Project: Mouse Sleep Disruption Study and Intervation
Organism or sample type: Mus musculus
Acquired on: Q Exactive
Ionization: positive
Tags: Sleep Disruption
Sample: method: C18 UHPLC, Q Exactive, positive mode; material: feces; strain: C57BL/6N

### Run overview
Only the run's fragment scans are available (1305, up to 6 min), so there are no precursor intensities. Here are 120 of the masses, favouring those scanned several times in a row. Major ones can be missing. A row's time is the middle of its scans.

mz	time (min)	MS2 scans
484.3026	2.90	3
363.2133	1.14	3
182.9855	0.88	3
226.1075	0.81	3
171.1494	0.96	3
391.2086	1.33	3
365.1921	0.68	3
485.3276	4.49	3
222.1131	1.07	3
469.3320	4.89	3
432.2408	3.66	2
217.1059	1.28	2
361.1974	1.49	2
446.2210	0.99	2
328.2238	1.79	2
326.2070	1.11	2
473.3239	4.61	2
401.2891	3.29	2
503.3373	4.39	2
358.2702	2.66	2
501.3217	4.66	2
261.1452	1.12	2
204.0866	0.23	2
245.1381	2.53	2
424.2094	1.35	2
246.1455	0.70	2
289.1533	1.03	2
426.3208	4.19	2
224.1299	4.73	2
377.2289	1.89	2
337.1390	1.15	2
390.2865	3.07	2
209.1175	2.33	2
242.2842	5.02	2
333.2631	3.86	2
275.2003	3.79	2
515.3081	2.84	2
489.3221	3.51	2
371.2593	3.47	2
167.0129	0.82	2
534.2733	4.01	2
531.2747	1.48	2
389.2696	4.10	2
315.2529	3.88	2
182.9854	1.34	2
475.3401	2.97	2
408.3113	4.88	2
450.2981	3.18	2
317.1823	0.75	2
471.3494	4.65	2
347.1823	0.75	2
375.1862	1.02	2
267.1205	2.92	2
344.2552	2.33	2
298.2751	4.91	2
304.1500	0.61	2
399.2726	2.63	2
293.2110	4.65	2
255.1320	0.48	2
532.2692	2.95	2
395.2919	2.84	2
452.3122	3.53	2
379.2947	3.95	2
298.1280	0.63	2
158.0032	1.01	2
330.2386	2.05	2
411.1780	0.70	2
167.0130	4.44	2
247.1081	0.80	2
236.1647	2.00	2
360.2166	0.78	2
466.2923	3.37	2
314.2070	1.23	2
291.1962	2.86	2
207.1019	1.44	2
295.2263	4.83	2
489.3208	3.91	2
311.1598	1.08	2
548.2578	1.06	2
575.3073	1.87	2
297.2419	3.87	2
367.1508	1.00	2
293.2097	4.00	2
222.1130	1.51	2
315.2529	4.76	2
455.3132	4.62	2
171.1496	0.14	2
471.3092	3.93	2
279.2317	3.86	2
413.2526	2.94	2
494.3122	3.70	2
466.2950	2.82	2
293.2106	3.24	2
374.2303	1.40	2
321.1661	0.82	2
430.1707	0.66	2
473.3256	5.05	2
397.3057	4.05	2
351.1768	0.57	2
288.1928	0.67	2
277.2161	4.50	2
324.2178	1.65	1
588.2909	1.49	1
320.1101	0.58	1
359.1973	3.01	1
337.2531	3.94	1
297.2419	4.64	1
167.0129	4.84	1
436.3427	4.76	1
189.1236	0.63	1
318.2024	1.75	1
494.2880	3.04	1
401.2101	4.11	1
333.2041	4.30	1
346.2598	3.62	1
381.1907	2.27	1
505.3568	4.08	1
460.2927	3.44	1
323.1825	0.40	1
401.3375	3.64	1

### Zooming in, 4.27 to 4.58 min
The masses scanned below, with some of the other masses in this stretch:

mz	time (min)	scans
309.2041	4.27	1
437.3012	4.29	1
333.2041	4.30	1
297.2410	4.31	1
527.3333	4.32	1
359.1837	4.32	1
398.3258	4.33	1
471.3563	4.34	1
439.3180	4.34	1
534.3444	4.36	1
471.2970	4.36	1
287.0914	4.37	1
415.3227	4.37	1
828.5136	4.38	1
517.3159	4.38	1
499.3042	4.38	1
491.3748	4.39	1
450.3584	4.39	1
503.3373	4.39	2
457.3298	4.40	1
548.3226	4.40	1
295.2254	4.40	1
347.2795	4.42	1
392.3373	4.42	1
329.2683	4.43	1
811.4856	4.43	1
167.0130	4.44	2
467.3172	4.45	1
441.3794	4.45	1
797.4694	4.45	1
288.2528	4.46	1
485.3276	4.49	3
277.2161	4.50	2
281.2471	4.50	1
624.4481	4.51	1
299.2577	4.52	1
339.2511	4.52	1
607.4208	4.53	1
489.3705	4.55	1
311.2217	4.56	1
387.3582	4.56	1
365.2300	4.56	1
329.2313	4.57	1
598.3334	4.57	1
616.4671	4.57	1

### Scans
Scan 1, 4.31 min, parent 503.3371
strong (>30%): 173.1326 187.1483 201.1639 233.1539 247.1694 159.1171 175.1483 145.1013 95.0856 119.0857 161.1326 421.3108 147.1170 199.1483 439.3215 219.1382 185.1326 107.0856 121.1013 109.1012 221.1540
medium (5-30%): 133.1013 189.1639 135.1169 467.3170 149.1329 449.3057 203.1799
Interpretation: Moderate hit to ilexgeninA, C12(C)CCC3C(C)(CCC(O)C3(C)C(=O)O)C1CC=C1C3C(C(=O)O)(CCC(C)C3(C)O)CCC12C; C30H46O6 as [M+H]+. The formula is firmer than the structure. Class: Lipids and lipid-like molecules / Prenol lipids.
Peak formulas, by exact mass: 95.0856: C7H11+ | 107.0856: C8H11+ | 109.1012: C8H13+ | 119.0857: C9H11+ | 121.1013: C9H13+ | 133.1013: C10H13+ | 135.1169: C10H15+ | 145.1013: C11H13+ | 147.1170: C11H15+ | 149.1329: C11H17+ | 159.1171: C12H15+ | 161.1326: C12H17+ | 173.1326: C13H17+ | 175.1483: C13H19+ | 185.1326: C14H17+ | 187.1483: C14H19+ | 189.1639: C14H21+ | 199.1483: C15H19+ | 201.1639: C15H21+ | 219.1382: C14H19O2+ | 221.1540: C14H21O2+ | 247.1694: C16H23O2+ | 421.3108: C29H41O2+ | 439.3215: C29H43O3+ | 467.3170: C30H43O4+

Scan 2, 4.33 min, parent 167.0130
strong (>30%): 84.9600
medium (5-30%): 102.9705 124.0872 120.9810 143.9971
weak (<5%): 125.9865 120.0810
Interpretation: Reads as inorganic or metal-containing ion.

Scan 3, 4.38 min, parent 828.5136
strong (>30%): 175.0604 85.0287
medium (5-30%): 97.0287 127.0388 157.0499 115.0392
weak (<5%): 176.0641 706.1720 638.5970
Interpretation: Likely formula C43H70O14 ([M+NH4]+, ion C43H74NO14+).
Peak formulas, by exact mass: 85.0287: C4H5O2+ | 97.0287: C5H5O2+ | 115.0392: C5H7O3+ | 127.0388: C6H7O3+ | 157.0499: C7H9O4+ | 175.0604: C7H11O5+

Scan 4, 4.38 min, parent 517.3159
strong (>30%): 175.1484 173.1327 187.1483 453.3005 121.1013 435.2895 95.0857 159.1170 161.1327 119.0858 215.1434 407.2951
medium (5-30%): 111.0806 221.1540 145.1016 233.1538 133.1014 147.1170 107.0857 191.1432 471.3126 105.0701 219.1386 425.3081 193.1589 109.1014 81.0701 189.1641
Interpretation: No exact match. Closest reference: ilexgeninA, CC1CCC2(C(=O)O)CCC3(C)C(=CCC4C5(C)CCC(O)C(C)(C(=O)O)C5CCC43C)C2C1(C)O ([M+H]+ 503.3367), shifted by +13.9793 (+O -H2). Likely C30H44O7, observed as [M+H]+. Most simply CH2 oxidized to a carbonyl, position undetermined. The link is tentative.
Peak formulas, by exact mass: 81.0701: C6H9+ | 95.0857: C7H11+ | 105.0701: C8H9+ | 107.0857: C8H11+ | 109.1014: C8H13+ | 119.0858: C9H11+ | 121.1013: C9H13+ | 133.1014: C10H13+ | 145.1016: C11H13+ | 147.1170: C11H15+ | 159.1170: C12H15+ | 161.1327: C12H17+ | 173.1327: C13H17+ | 175.1484: C13H19+ | 187.1483: C14H19+ | 189.1641: C14H21+ | 191.1432: C13H19O+ | 193.1589: C13H21O+ | 215.1434: C15H19O+ | 219.1386: C14H19O2+ | 221.1540: C14H21O2+ | 233.1538: C15H21O2+ | 407.2951: C28H39O2+ | 435.2895: C29H39O3+ | 453.3005: C29H41O4+

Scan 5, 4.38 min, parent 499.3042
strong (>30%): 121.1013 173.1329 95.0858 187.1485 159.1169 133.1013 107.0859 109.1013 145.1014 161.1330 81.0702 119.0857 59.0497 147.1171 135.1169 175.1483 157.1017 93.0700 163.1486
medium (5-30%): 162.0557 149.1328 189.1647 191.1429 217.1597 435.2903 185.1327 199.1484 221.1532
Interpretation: Elutes with scan 4, and together they fit one molecule, C30H44O7, as [M+H]+ there and [M+H-H2O]+ here. So this ion is probably C30H43O6+.
Peak formulas, by exact mass: 59.0497: C3H7O+ | 81.0702: C6H9+ | 93.0700: C7H9+ | 95.0858: C7H11+ | 107.0859: C8H11+ | 109.1013: C8H13+ | 119.0857: C9H11+ | 121.1013: C9H13+ | 133.1013: C10H13+ | 135.1169: C10H15+ | 145.1014: C11H13+ | 147.1171: C11H15+ | 149.1328: C11H17+ | 157.1017: C12H13+ | 159.1169: C12H15+ | 161.1330: C12H17+ | 163.1486: C12H19+ | 173.1329: C13H17+ | 175.1483: C13H19+ | 185.1327: C14H17+ | 187.1485: C14H19+ | 189.1647: C14H21+ | 191.1429: C13H19O+ | 199.1484: C15H19+ | 217.1597: C15H21O+ | 221.1532: C14H21O2+ | 435.2903: C29H39O3+

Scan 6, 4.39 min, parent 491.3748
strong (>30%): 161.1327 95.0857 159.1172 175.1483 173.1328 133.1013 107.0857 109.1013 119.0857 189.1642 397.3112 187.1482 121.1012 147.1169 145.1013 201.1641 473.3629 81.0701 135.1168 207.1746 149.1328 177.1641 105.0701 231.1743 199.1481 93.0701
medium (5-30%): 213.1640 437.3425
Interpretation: Level 3: related to the [M+H]+ ion of Panaxatriol, CC1(C)CCCC(C)(C2CCC3(C)C2C(O)CC2C4(C)CCC(O)C(C)(C)C4C(O)CC23C)O1, with +O -H2 (+13.9793 Da). Formula C30H50O5, [M+H]+. The scaffold is a hypothesis.
Peak formulas, by exact mass: 81.0701: C6H9+ | 93.0701: C7H9+ | 95.0857: C7H11+ | 105.0701: C8H9+ | 107.0857: C8H11+ | 109.1013: C8H13+ | 119.0857: C9H11+ | 121.1012: C9H13+ | 133.1013: C10H13+ | 135.1168: C10H15+ | 145.1013: C11H13+ | 147.1169: C11H15+ | 149.1328: C11H17+ | 159.1172: C12H15+ | 161.1327: C12H17+ | 173.1328: C13H17+ | 175.1483: C13H19+ | 187.1482: C14H19+ | 189.1642: C14H21+ | 201.1641: C15H21+ | 207.1746: C14H23O+ | 231.1743: C16H23O+ | 437.3425: C30H45O2+ | 473.3629: C30H49O4+

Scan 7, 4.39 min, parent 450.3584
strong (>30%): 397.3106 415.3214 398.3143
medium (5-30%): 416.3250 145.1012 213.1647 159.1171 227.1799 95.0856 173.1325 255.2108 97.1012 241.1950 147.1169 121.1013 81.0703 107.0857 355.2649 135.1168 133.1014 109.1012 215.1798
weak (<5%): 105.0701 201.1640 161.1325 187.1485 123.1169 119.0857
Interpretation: Likely formula C27H44O4 ([M+NH4]+, ion C27H48NO4+).
Peak formulas, by exact mass: 81.0703: C6H9+ | 95.0856: C7H11+ | 97.1012: C7H13+ | 105.0701: C8H9+ | 107.0857: C8H11+ | 109.1012: C8H13+ | 119.0857: C9H11+ | 121.1013: C9H13+ | 123.1169: C9H15+ | 133.1014: C10H13+ | 135.1168: C10H15+ | 145.1012: C11H13+ | 147.1169: C11H15+ | 159.1171: C12H15+ | 161.1325: C12H17+ | 173.1325: C13H17+ | 187.1485: C14H19+ | 201.1640: C15H21+ | 213.1647: C16H21+ | 215.1798: C16H23+ | 227.1799: C17H23+ | 241.1950: C18H25+ | 355.2649: C24H35O2+ | 397.3106: C27H41O2+ | 415.3214: C27H43O3+
Structure candidates for C27H44O4 [M+NH4]+, most likely first: 0.17 3beta,7alpha-Dihydroxy-5-cholestenoate, CC(CCCC(C)C1CCC2C3C(O)C=C4CC(O)CCC4(C)C3CCC12C)C(=O)O | 0.03 CC(CCCC(C)C1CCC2C3=CCC4CC(O)CCC4(C)C3CC(O)C21C)C(=O)O (in silico) | 0.80 other

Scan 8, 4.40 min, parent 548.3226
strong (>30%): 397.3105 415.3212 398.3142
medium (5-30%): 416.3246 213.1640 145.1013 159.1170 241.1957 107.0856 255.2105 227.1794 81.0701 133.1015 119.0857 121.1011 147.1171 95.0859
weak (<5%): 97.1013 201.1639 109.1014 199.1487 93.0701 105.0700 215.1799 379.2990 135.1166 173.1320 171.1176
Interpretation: Likely formula C27H46O8S ([M+NH4]+, ion C27H50NO8S+).

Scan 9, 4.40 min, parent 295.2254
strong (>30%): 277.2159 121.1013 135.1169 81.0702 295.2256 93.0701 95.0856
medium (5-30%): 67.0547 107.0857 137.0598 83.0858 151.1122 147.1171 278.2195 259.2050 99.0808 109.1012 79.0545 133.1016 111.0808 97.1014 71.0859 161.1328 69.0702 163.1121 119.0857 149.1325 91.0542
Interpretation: Ion formula C18H31O3+; adduct and structure open.
Peak formulas, by exact mass: 67.0547: C5H7+ | 69.0702: C5H9+ | 71.0859: C5H11+ | 79.0545: C6H7+ | 81.0702: C6H9+ | 83.0858: C6H11+ | 91.0542: C7H7+ | 93.0701: C7H9+ | 95.0856: C7H11+ | 97.1014: C7H13+ | 99.0808: C6H11O+ | 107.0857: C8H11+ | 109.1012: C8H13+ | 111.0808: C7H11O+ | 119.0857: C9H11+ | 121.1013: C9H13+ | 133.1016: C10H13+ | 135.1169: C10H15+ | 137.0598: C8H9O2+ | 147.1171: C11H15+ | 149.1325: C11H17+ | 151.1122: C10H15O+ | 161.1328: C12H17+ | 163.1121: C11H15O+ | 259.2050: C18H27O+ | 277.2159: C18H29O2+ | 295.2256: precursor

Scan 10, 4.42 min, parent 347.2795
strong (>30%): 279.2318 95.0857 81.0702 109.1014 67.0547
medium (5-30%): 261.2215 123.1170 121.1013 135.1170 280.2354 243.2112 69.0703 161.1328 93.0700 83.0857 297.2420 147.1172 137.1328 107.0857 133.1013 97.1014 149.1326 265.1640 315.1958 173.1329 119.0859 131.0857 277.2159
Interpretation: Likely formula C19H38O5 ([M+H]+, ion C19H39O5+). Class: Fatty Acyls.
Peak formulas, by exact mass: 67.0547: C5H7+ | 69.0703: C5H9+ | 81.0702: C6H9+ | 83.0857: C6H11+ | 93.0700: C7H9+ | 95.0857: C7H11+ | 97.1014: C7H13+ | 107.0857: C8H11+ | 109.1014: C8H13+ | 119.0859: C9H11+ | 121.1013: C9H13+ | 123.1170: C9H15+ | 131.0857: C10H11+ | 133.1013: C10H13+ | 135.1170: C10H15+ | 137.1328: C10H17+ | 147.1172: C11H15+ | 149.1326: C11H17+ | 161.1328: C12H17+ | 173.1329: C13H17+ | 243.2112: C18H27+ | 261.2215: C18H29O+ | 277.2159: C18H29O2+ | 279.2318: C18H31O2+ | 297.2420: C18H33O3+
Structure candidates for C19H38O5 [M+H]+, most likely first: 0.04 methyl 9,10,18-trihydroxyoctadecanoate, COC(=O)CCCCCCCC(O)C(O)CCCCCCCCO | 0.04 9,18-dihydroxy-10-methoxyoctadecanoic acid, COC(CCCCCCCCO)C(O)CCCCCCCC(=O)O | 0.04 10,18-dihydroxy-9-methoxyoctadecanoic acid, COC(CCCCCCCC(=O)O)C(O)CCCCCCCCO | 0.88 other

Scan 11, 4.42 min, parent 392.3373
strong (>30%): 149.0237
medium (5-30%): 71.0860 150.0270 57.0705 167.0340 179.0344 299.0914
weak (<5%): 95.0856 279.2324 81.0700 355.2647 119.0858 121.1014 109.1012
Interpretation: Fragments with one fitting formula: 71.0860 C5H11+, 57.0705 C4H9+. No confident formula. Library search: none.

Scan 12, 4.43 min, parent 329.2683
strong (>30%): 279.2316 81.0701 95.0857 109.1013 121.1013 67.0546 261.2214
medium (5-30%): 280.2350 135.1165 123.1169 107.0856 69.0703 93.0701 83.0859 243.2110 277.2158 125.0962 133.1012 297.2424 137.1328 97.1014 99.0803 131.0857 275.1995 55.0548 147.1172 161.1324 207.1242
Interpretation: Elutes with scan 10, and together they fit one molecule, C19H38O5, as [M+H]+ there and [M+H-H2O]+ here. The ion is then C19H37O4+.
Peak formulas, by exact mass: 55.0548: C4H7+ | 67.0546: C5H7+ | 69.0703: C5H9+ | 81.0701: C6H9+ | 83.0859: C6H11+ | 93.0701: C7H9+ | 95.0857: C7H11+ | 97.1014: C7H13+ | 99.0803: C6H11O+ | 107.0856: C8H11+ | 109.1013: C8H13+ | 121.1013: C9H13+ | 123.1169: C9H15+ | 125.0962: C8H13O+ | 131.0857: C10H11+ | 133.1012: C10H13+ | 135.1165: C10H15+ | 137.1328: C10H17+ | 147.1172: C11H15+ | 161.1324: C12H17+ | 261.2214: C18H29O+ | 279.2316: C18H31O2+

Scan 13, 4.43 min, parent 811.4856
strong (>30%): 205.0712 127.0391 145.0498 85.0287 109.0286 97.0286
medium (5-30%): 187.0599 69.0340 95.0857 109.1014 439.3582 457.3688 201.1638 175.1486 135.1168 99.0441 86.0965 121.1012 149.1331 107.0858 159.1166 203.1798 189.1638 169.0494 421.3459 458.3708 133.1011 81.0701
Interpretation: Likely formula C43H70O14 ([M+H]+, ion C43H71O14+).
Peak formulas, by exact mass: 69.0340: C4H5O+ | 81.0701: C6H9+ | 85.0287: C4H5O2+ | 95.0857: C7H11+ | 97.0286: C5H5O2+ | 99.0441: C5H7O2+ | 107.0858: C8H11+ | 109.0286: C6H5O2+ | 109.1014: C8H13+ | 121.1012: C9H13+ | 127.0391: C6H7O3+ | 133.1011: C10H13+ | 135.1168: C10H15+ | 145.0498: C6H9O4+ | 149.1331: C11H17+ | 159.1166: C12H15+ | 169.0494: C8H9O4+ | 175.1486: C13H19+ | 187.0599: C8H11O5+ | 189.1638: C14H21+ | 201.1638: C15H21+ | 203.1798: C15H23+ | 205.0712: C8H13O6+ | 421.3459: C30H45O+ | 439.3582: C30H47O2+ | 457.3688: C30H49O3+

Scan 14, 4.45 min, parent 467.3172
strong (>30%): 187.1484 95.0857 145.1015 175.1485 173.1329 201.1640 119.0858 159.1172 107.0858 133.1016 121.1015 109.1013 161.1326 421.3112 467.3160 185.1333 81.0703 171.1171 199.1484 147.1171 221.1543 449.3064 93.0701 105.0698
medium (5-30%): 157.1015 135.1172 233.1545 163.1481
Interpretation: Elutes with scan 1, and together they fit one molecule, C30H46O6, as [M+H]+ there and [M+H-2H2O]+ here. So this ion is probably C30H43O4+.
Peak formulas, by exact mass: 81.0703: C6H9+ | 93.0701: C7H9+ | 95.0857: C7H11+ | 105.0698: C8H9+ | 107.0858: C8H11+ | 109.1013: C8H13+ | 119.0858: C9H11+ | 121.1015: C9H13+ | 133.1016: C10H13+ | 135.1172: C10H15+ | 145.1015: C11H13+ | 147.1171: C11H15+ | 157.1015: C12H13+ | 159.1172: C12H15+ | 161.1326: C12H17+ | 163.1481: C12H19+ | 171.1171: C13H15+ | 173.1329: C13H17+ | 175.1485: C13H19+ | 185.1333: C14H17+ | 187.1484: C14H19+ | 199.1484: C15H19+ | 201.1640: C15H21+ | 421.3112: C29H41O2+ | 449.3064: C30H41O3+ | 467.3160: precursor

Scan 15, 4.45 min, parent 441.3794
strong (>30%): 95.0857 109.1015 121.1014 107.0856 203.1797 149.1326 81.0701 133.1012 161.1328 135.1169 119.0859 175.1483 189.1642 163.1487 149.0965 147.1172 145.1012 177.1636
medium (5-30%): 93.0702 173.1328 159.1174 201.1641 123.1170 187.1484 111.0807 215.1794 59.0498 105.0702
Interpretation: Fragments with one fitting formula: 173.1328 C13H17+, 163.1487 C12H19+, 161.1328 C12H17+, 159.1174 C12H15+, 149.1326 C11H17+, 147.1172 C11H15+, 145.1012 C11H13+, 135.1169 C10H15+, 133.1012 C10H13+, 123.1170 C9H15+, 121.1014 C9H13+, 119.0859 C9H11+, 109.1015 C8H13+, 107.0856 C8H11+, 105.0702 C8H9+, 95.0857 C7H11+, 93.0702 C7H9+, 81.0701 C6H9+, 59.0498 C3H7O+. Tentative formulas, best first: C24H49N4O3+, score 0.24. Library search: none.

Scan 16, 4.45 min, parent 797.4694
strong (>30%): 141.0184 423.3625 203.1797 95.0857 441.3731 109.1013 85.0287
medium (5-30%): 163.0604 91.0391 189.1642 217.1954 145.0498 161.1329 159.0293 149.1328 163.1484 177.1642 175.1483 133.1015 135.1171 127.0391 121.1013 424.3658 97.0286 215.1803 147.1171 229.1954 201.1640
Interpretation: Tentatively Soyasaponin III, CC1(C)CC(O)C2(C)CCC3(C)C(=CCC4C5(C)CCC(OC6OC(C(=O)O)C(O)C(O)C6OC6OC(CO)C(O)C(O)C6O)C(C)(CO)C5CCC43C)C2C1 or a related isomer (C42H68O14, [M+H]+).
Peak formulas, by exact mass: 85.0287: C4H5O2+ | 91.0391: C3H7O3+ | 95.0857: C7H11+ | 97.0286: C5H5O2+ | 109.1013: C8H13+ | 121.1013: C9H13+ | 127.0391: C6H7O3+ | 133.1015: C10H13+ | 135.1171: C10H15+ | 141.0184: C6H5O4+ | 145.0498: C6H9O4+ | 147.1171: C11H15+ | 149.1328: C11H17+ | 159.0293: C6H7O5+ | 161.1329: C12H17+ | 163.0604: C6H11O5+ | 163.1484: C12H19+ | 175.1483: C13H19+ | 177.1642: C13H21+ | 189.1642: C14H21+ | 201.1640: C15H21+ | 203.1797: C15H23+ | 215.1803: C16H23+ | 217.1954: C16H25+ | 229.1954: C17H25+ | 423.3625: C30H47O+ | 441.3731: C30H49O2+
Structure candidates for C42H68O14 [M+H]+, most likely first: 0.29 Soyasaponin III, CC1(C)CC(O)C2(C)CCC3(C)C(=CCC4C5(C)CCC(OC6OC(C(=O)O)C(O)C(O)C6OC6OC(CO)C(O)C(O)C6O)C(C)(CO)C5CCC43C)C2C1 | 0.71 other

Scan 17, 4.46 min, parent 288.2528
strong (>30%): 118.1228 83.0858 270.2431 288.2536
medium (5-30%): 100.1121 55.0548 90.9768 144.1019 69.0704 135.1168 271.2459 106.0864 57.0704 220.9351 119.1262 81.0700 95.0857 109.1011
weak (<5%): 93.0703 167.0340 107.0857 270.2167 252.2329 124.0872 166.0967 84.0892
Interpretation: Likely formula C16H33NO3 ([M+H]+, ion C16H34NO3+). Class: Fatty Acyls.
Peak formulas, by exact mass: 55.0548: C4H7+ | 57.0704: C4H9+ | 69.0704: C5H9+ | 81.0700: C6H9+ | 83.0858: C6H11+ | 93.0703: C7H9+ | 95.0857: C7H11+ | 100.1121: C6H14N+ | 106.0864: C4H12NO2+ | 109.1011: C8H13+ | 118.1228: C6H16NO+ | 135.1168: C10H15+ | 144.1019: C7H14NO2+ | 270.2431: C16H32NO2+ | 288.2536: precursor

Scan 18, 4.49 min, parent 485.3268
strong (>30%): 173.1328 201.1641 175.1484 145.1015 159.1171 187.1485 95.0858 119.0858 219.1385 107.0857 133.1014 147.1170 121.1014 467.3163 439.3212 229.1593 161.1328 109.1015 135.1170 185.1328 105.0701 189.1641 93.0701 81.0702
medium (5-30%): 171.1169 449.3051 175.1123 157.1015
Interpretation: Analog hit: Asiatic Acid | CC1CCC2(C(=O)O)CCC3(C)C(=CCC4C5(C)CC(O)C(O)C(C)(CO)C5CCC43C)C2C1C | [M+H-H2O]+ | delta +13.9793 | +O -H2. Ion formula C30H45O5+. Suggests CH2 oxidized to a carbonyl. Treat the relationship as a lead only.
Peak formulas, by exact mass: 81.0702: C6H9+ | 93.0701: C7H9+ | 95.0858: C7H11+ | 105.0701: C8H9+ | 107.0857: C8H11+ | 109.1015: C8H13+ | 119.0858: C9H11+ | 121.1014: C9H13+ | 133.1014: C10H13+ | 135.1170: C10H15+ | 145.1015: C11H13+ | 147.1170: C11H15+ | 157.1015: C12H13+ | 159.1171: C12H15+ | 161.1328: C12H17+ | 171.1169: C13H15+ | 173.1328: C13H17+ | 175.1123: C12H15O+ | 175.1484: C13H19+ | 187.1485: C14H19+ | 189.1641: C14H21+ | 201.1641: C15H21+ | 219.1385: C14H19O2+ | 229.1593: C16H21O+ | 439.3212: C29H43O3+ | 449.3051: C30H41O3+ | 467.3163: C30H43O4+

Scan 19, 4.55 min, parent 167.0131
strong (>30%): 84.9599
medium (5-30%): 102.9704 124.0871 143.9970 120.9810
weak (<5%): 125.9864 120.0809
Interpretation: Reads as inorganic or metal-containing ion.

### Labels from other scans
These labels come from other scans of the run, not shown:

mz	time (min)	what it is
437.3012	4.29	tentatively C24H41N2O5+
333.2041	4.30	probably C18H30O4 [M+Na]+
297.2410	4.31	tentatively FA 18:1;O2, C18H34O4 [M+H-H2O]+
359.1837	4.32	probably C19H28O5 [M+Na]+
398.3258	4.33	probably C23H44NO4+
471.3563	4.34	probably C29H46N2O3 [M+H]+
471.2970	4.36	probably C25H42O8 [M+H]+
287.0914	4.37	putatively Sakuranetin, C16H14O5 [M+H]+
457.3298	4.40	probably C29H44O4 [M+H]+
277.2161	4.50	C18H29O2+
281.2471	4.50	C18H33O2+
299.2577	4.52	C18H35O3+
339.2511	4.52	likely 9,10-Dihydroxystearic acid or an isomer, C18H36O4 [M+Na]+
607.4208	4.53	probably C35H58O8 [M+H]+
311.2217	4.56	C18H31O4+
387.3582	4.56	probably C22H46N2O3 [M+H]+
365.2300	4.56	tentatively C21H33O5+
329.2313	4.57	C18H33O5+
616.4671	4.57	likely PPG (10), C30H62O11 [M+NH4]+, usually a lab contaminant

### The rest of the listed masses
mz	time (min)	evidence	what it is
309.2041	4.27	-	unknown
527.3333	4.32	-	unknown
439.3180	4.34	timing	probably [M+H-H2O]+ of the molecule that gives 457.3298 (C29H44O4)
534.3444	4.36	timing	probably [M+NH4]+ of the molecule that gives 517.3159 (C30H44O7)
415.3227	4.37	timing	probably [M+H-H2O]+ of the molecule that gives 450.3584 (C27H44O4)
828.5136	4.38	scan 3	probably C43H70O14 [M+NH4]+
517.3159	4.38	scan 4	probably C30H44O7 [M+H]+
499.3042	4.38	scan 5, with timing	probably [M+H-H2O]+ of the molecule that gives 517.3159 (C30H44O7)
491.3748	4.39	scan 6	probably C30H50O5 [M+H]+
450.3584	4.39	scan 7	probably C27H44O4 [M+NH4]+
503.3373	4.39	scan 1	tentatively ilexgeninA or an isomer, C30H46O6 [M+H]+
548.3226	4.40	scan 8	probably C27H46O8S [M+NH4]+
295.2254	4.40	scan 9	C18H31O3+
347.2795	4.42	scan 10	probably C19H38O5 [M+H]+
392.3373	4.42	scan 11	unknown
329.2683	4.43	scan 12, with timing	probably [M+H-H2O]+ of the molecule that gives 347.2795 (C19H38O5)
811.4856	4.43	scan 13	probably C43H70O14 [M+H]+
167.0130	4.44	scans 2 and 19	probably an inorganic or metal-containing ion
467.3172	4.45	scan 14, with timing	probably [M+H-2H2O]+ of the molecule that gives 503.3373 (tentatively ilexgeninA or an isomer)
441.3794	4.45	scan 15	unknown
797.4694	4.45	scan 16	tentatively Soyasaponin III or an isomer, C42H68O14 [M+H]+
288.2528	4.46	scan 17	probably C16H33NO3 [M+H]+
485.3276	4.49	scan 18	C30H45O5+
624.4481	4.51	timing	probably [M+NH4]+ of the molecule that gives 607.4208 (C35H58O8)
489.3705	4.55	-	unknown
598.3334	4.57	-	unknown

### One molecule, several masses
- At 4.38 min, 3 masses probably come from one molecule, C30H44O7: 517.3159 [M+H]+, 534.3444 [M+NH4]+ and 499.3042 [M+H-H2O]+.
- At 4.39 min, 2 masses probably come from one molecule, C27H44O4: 450.3584 [M+NH4]+ and 415.3227 [M+H-H2O]+.
- At 4.39 min, 2 masses probably come from one molecule, tentatively ilexgeninA or an isomer (C30H46O6): 503.3373 [M+H]+ and 467.3172 [M+H-2H2O]+.
- At 4.40 min, 2 masses probably come from one molecule, C29H44O4: 457.3298 [M+H]+ and 439.3180 [M+H-H2O]+.
- At 4.42 min, 2 masses probably come from one molecule, C19H38O5: 347.2795 [M+H]+ and 329.2683 [M+H-H2O]+.
- At 4.53 min, 2 masses probably come from one molecule, C35H58O8: 607.4208 [M+H]+ and 624.4481 [M+NH4]+.